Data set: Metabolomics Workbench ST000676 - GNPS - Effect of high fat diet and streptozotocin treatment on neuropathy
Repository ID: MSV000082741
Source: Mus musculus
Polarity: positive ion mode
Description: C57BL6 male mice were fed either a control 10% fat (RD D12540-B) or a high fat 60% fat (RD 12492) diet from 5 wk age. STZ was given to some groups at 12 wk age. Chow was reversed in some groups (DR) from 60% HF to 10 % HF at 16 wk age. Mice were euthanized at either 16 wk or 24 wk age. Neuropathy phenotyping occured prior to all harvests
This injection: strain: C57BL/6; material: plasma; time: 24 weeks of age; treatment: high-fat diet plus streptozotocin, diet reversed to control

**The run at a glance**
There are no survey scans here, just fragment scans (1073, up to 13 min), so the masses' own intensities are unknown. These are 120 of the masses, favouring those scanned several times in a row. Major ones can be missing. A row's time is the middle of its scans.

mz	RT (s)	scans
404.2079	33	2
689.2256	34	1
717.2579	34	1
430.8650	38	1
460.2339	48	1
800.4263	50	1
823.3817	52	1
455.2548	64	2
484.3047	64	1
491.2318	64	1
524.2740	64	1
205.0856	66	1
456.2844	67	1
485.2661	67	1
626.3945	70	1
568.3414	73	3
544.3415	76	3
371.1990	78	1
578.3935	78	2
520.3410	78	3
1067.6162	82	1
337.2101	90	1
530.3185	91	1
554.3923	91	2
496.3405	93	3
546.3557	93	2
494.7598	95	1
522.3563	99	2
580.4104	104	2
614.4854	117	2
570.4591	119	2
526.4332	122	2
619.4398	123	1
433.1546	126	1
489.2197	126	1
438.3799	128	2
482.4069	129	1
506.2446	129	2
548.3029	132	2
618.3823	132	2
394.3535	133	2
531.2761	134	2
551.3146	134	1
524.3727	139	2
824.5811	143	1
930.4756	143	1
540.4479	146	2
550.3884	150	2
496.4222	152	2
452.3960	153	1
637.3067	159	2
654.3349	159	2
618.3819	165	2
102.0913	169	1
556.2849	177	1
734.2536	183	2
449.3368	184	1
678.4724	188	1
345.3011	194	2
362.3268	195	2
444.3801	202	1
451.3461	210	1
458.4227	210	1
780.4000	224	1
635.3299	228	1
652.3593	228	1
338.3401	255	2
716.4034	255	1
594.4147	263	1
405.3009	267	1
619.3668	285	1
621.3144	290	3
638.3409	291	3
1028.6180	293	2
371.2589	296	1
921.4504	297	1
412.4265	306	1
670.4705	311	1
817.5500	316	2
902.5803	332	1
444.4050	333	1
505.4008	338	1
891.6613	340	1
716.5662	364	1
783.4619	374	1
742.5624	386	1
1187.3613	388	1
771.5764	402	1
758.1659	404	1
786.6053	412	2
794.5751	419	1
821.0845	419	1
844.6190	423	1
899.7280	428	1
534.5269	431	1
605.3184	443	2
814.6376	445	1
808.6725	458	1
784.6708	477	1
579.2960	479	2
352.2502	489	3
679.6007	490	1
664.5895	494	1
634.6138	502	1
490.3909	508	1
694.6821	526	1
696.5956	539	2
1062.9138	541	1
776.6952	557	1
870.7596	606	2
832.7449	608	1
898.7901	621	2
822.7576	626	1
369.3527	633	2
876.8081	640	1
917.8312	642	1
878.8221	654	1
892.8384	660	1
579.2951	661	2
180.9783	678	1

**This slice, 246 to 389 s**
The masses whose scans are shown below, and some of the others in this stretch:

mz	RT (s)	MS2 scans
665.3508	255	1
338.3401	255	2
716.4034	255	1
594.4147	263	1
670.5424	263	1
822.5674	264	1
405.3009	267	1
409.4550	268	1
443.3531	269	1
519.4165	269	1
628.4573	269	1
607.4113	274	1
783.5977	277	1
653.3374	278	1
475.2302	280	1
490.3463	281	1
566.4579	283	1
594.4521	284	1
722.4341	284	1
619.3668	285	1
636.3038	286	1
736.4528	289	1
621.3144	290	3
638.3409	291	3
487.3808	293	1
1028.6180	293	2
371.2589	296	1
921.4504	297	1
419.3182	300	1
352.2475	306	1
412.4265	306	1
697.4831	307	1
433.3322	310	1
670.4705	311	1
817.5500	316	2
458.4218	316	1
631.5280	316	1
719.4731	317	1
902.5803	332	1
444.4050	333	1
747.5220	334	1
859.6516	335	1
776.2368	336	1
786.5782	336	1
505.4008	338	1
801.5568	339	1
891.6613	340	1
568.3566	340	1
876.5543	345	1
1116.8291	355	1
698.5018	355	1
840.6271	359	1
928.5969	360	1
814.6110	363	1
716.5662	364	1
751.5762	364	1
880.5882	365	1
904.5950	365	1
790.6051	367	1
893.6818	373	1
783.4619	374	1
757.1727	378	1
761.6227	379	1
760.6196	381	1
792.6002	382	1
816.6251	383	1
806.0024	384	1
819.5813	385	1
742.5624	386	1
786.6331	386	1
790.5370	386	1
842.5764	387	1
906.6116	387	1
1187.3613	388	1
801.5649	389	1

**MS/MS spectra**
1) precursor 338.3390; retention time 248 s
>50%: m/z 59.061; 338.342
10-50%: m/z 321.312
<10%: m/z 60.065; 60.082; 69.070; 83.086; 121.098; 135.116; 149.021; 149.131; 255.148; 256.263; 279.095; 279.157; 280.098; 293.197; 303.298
Ion formula C22H44NO+; adduct and structure open.

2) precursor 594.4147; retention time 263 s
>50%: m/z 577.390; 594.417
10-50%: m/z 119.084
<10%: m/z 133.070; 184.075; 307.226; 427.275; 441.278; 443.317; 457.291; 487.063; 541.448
No formula scored well. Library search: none.

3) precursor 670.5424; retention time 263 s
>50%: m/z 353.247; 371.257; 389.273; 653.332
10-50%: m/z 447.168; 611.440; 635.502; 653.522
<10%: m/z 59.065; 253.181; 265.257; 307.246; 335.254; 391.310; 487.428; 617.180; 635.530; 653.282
Ion C42H72NO5+, likely [M+NH4]+ of C42H68O5; structure open.

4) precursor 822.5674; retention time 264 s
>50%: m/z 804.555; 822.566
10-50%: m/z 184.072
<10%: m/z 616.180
A weak lead: PC 38:6;O, C46H80NO9P, [M+H]+.
Annotated peaks: 822.566 precursor; 804.555 C46H79NO8P+ (loss of H2O); 184.072 C5H15NO4P+

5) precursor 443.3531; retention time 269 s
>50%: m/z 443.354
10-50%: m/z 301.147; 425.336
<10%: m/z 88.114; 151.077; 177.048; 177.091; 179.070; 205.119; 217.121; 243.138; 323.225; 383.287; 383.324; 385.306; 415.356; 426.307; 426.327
Ion formula C29H47O3+; adduct and structure open. Another ion of the same compound would help confirm this.

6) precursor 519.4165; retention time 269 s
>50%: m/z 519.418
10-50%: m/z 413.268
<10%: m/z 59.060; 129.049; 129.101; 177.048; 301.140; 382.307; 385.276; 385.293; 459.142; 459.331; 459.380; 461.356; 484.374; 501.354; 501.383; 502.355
Neutral losses: H2O + NH3 to 484.374. Small ions: 59.060 C2H7N2+. No formula scored well. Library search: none.

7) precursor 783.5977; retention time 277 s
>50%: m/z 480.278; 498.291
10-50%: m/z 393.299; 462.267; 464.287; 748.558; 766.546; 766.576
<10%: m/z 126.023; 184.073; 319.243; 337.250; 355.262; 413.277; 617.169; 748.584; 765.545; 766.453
Ion C44H83N2O7S+, likely [M+NH4]+ of C44H79NO7S; structure open.

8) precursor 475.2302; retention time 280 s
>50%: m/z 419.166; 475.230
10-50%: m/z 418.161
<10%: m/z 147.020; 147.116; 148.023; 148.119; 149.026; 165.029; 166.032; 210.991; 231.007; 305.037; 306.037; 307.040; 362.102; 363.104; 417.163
Neutral losses: C4H8 to 419.166. Tentative formulas, best first: C21H35N2O10+, score 0.10. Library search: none.

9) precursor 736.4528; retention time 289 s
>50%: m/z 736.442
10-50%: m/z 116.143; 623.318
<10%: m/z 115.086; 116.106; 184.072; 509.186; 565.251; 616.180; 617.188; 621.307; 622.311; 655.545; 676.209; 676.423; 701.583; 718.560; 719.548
Small ions: 116.143 C7H18N+, 115.086 C5H11N2O+. Tentative formulas, best first: C36H66NO14+, score 0.12. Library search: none.

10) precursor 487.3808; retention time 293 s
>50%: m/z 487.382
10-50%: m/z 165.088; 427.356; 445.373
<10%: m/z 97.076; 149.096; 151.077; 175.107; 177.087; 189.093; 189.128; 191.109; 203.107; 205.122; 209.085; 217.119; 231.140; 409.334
Ion formula C31H51O4+; adduct and structure open. A better scan would help confirm this.

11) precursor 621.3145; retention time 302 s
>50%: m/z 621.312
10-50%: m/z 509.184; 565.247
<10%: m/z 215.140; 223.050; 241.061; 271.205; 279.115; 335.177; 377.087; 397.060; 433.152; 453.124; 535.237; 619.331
Ion C33H51O7P2+, likely [M+H]+ of C33H50O7P2; structure open. Class: Benzene and substituted derivatives.
Annotated peaks: 621.312 precursor; 565.247 C29H43O7P2+ (loss of C4H8); 509.184 C25H35O7P2+; 453.124 C21H27O7P2+; 433.152 C19H31O7P2+; 397.060 C17H19O7P2+; 271.205 C19H27O+; 215.140 C15H19O+

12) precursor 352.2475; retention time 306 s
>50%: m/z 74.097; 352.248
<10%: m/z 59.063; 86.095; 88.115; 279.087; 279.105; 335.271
Ion formula C20H34NO4+; adduct and structure open. A better scan would help confirm this.
Annotated peaks: 352.248 precursor; 86.095 C5H12N+; 74.097 C4H12N+

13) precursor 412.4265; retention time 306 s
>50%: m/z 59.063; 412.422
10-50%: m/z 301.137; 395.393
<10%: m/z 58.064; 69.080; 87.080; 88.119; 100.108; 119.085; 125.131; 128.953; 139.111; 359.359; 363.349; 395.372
Small ions: 125.131 C9H17+, 119.085 C9H11+, 58.064 C3H8N+. No formula scored well. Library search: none.

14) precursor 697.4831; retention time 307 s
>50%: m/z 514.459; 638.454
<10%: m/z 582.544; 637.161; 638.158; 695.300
Tentative composition C39H70O8P+. Another ion of the same compound would help confirm this.

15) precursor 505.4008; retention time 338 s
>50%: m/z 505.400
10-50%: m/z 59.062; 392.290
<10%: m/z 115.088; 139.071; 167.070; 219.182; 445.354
Small ions: 115.088 C5H11N2O+, 59.062 C2H7N2+. Tentative formulas, best first: C30H53N2O4+, score 0.27. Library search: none.

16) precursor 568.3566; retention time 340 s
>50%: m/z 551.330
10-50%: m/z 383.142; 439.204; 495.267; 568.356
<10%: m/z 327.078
Ion C34H51NO4P+, likely [M+NH4]+ of C34H47O4P; structure open.
Annotated peaks: 568.356 precursor; 551.330 C34H48O4P+ (loss of NH3); 495.267 C30H40O4P+ (loss of C4H11N); 439.204 C26H32O4P+; 383.142 C22H24O4P+; 327.078 C18H16O4P+
Ranked candidates for C34H47O4P [M+NH4]+: bis(2,4-ditert-butylphenyl) phenyl phosphate, CC(C)(C)c1ccc(OP(=O)(Oc2ccccc2)Oc2ccc(C(C)(C)C)cc2C(C)(C)C)c(C(C)(C)C)c1 0.22; CC(C)(C)c1ccc(OP(=O)(Oc2ccc(C(C)(C)C)cc2)Oc2ccc(C(C)(C)C)cc2C(C)(C)C)cc1 (in silico) 0.12; none of these 0.66

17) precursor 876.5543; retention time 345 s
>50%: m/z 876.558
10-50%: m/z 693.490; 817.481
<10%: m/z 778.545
Probably PC 42:10, C50H80NO8P, as [M+Na]+. A better scan would help confirm this.
Annotated peaks: 876.558 precursor; 817.481 C47H71NaO8P+ (loss of C3H9N)

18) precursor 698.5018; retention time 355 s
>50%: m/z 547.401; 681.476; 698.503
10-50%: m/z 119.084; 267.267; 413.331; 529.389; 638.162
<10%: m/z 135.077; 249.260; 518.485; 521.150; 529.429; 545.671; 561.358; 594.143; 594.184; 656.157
Tentative composition C42H68NO7+.
Annotated peaks: 698.503 precursor; 681.476 C42H65O7+ (loss of NH3); 547.401 C33H55O6+; 529.389 C33H53O5+; 267.267 C18H35O+; 119.084 C9H11+

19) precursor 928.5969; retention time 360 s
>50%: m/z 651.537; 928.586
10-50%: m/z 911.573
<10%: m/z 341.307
A weak lead: PI 40:6, C49H83O13P, [M+NH4]+.

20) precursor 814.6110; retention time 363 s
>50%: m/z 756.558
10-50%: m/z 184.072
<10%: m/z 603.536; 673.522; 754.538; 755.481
Tentative composition C47H86NNaO6P+. Another ion of the same compound would help confirm this.
Annotated peaks: 756.558 C44H80NNaO5P+ (loss of C3H6O)

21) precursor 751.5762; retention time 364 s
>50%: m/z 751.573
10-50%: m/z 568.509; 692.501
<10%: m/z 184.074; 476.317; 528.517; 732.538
Ion C41H81N2NaO6P+, likely [M+Na]+ of C41H81N2O6P; structure open. Class: Sphingolipids.
Annotated peaks: 751.573 precursor; 692.501 C38H72NNaO6P+ (loss of C3H9N)

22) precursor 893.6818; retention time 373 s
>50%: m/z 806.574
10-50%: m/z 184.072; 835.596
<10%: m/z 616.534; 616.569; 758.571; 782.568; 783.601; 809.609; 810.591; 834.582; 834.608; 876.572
Tentative composition C51H94N2O8P+. A better scan would help confirm this.
Annotated peaks: 835.596 C47H84N2O8P+ (loss of C4H10); 806.574 C46H81NO8P+ (loss of C5H13N); 184.072 C5H15NO4P+

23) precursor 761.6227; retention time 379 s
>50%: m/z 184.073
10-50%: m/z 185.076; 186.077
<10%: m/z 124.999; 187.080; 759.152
Probably PC O-35:1, C43H86NO7P, as [M+H]+. The selected precursor is its M+1 isotope peak.

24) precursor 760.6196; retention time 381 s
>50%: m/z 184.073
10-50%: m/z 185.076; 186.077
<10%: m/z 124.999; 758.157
Tentative composition C43H87NO7P+. A better scan would help confirm this.
Annotated peaks: 184.073 C5H15NO4P+

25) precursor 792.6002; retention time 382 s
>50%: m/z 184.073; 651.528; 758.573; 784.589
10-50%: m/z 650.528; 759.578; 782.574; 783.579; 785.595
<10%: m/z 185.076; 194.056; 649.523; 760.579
Ion formula C46H83NO7P+; adduct and structure open. A better scan would help confirm this.

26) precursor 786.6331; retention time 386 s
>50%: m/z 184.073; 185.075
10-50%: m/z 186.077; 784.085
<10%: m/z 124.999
Tentative composition C45H87NO7P+. The selected precursor is its M+2 isotope peak.

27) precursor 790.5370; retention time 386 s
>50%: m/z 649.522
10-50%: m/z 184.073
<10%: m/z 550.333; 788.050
Tentative composition C45H77NO8P+. Class: Glycerophospholipids.
Annotated peaks: 649.522 C43H69O4+; 184.073 C5H15NO4P+

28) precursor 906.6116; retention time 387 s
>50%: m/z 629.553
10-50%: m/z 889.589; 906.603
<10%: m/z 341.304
Ion C47H89NO13P+, likely [M+NH4]+ of C47H85O13P; structure open.
Annotated peaks: 906.603 precursor; 629.553 C41H73O4+; 341.304 C21H41O3+

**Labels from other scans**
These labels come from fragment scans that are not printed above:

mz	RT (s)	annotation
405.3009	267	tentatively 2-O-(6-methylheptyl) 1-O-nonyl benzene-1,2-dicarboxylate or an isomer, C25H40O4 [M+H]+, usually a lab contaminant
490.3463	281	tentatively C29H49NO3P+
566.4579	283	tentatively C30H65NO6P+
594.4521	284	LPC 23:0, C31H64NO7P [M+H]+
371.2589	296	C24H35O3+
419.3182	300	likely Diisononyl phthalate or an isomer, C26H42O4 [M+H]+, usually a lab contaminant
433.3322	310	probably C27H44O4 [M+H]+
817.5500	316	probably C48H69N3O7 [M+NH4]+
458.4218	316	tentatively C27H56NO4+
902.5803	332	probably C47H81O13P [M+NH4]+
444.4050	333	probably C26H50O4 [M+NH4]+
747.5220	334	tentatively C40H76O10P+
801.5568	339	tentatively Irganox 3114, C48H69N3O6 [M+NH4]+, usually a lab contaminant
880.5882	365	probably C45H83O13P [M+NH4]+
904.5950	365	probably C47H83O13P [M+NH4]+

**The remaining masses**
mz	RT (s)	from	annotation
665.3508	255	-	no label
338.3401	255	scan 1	probably C22H44NO+
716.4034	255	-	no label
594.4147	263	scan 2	no label
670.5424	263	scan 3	probably C42H68O5 [M+NH4]+
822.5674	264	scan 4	tentatively PC 38:6;O, C46H80NO9P [M+H]+
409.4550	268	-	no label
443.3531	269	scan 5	probably C29H47O3+
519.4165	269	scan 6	no label
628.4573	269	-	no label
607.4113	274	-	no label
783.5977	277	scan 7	probably C44H79NO7S [M+NH4]+
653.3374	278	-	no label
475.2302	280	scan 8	no label
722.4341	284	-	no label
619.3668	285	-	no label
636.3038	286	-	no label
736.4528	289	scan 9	no label
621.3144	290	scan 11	probably C33H50O7P2 [M+H]+
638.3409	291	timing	probably [M+NH4]+ of the molecule that gives 621.3144 (C33H50O7P2)
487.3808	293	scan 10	probably C31H51O4+
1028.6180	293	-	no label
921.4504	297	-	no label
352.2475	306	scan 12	probably C20H34NO4+
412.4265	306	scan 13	no label
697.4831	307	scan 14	tentatively C39H70O8P+
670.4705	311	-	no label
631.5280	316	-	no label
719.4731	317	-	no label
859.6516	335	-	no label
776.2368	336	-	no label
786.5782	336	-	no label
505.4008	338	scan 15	no label
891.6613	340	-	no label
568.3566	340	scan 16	probably C34H47O4P [M+NH4]+
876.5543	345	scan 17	likely PC 42:10, C50H80NO8P [M+Na]+
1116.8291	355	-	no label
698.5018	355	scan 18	tentatively C42H68NO7+
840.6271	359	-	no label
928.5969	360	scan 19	tentatively PI 40:6, C49H83O13P [M+NH4]+
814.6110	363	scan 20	tentatively C47H86NNaO6P+
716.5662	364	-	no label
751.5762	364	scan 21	probably C41H81N2O6P [M+Na]+
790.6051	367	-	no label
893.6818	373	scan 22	tentatively C51H94N2O8P+
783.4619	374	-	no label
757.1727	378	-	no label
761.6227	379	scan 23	perhaps an isotope peak of C43H87NO7P+
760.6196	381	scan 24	tentatively C43H87NO7P+
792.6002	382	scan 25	probably C46H83NO7P+
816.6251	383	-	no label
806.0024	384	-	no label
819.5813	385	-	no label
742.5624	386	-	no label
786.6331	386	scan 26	perhaps an isotope peak of C45H87NO7P+
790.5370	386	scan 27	tentatively C45H77NO8P+
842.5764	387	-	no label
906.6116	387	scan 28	probably C47H85O13P [M+NH4]+
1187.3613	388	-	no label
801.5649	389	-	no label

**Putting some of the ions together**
- At 290 s, 2 masses probably come from one molecule, C33H50O7P2: 621.3144 [M+H]+ and 638.3409 [M+NH4]+.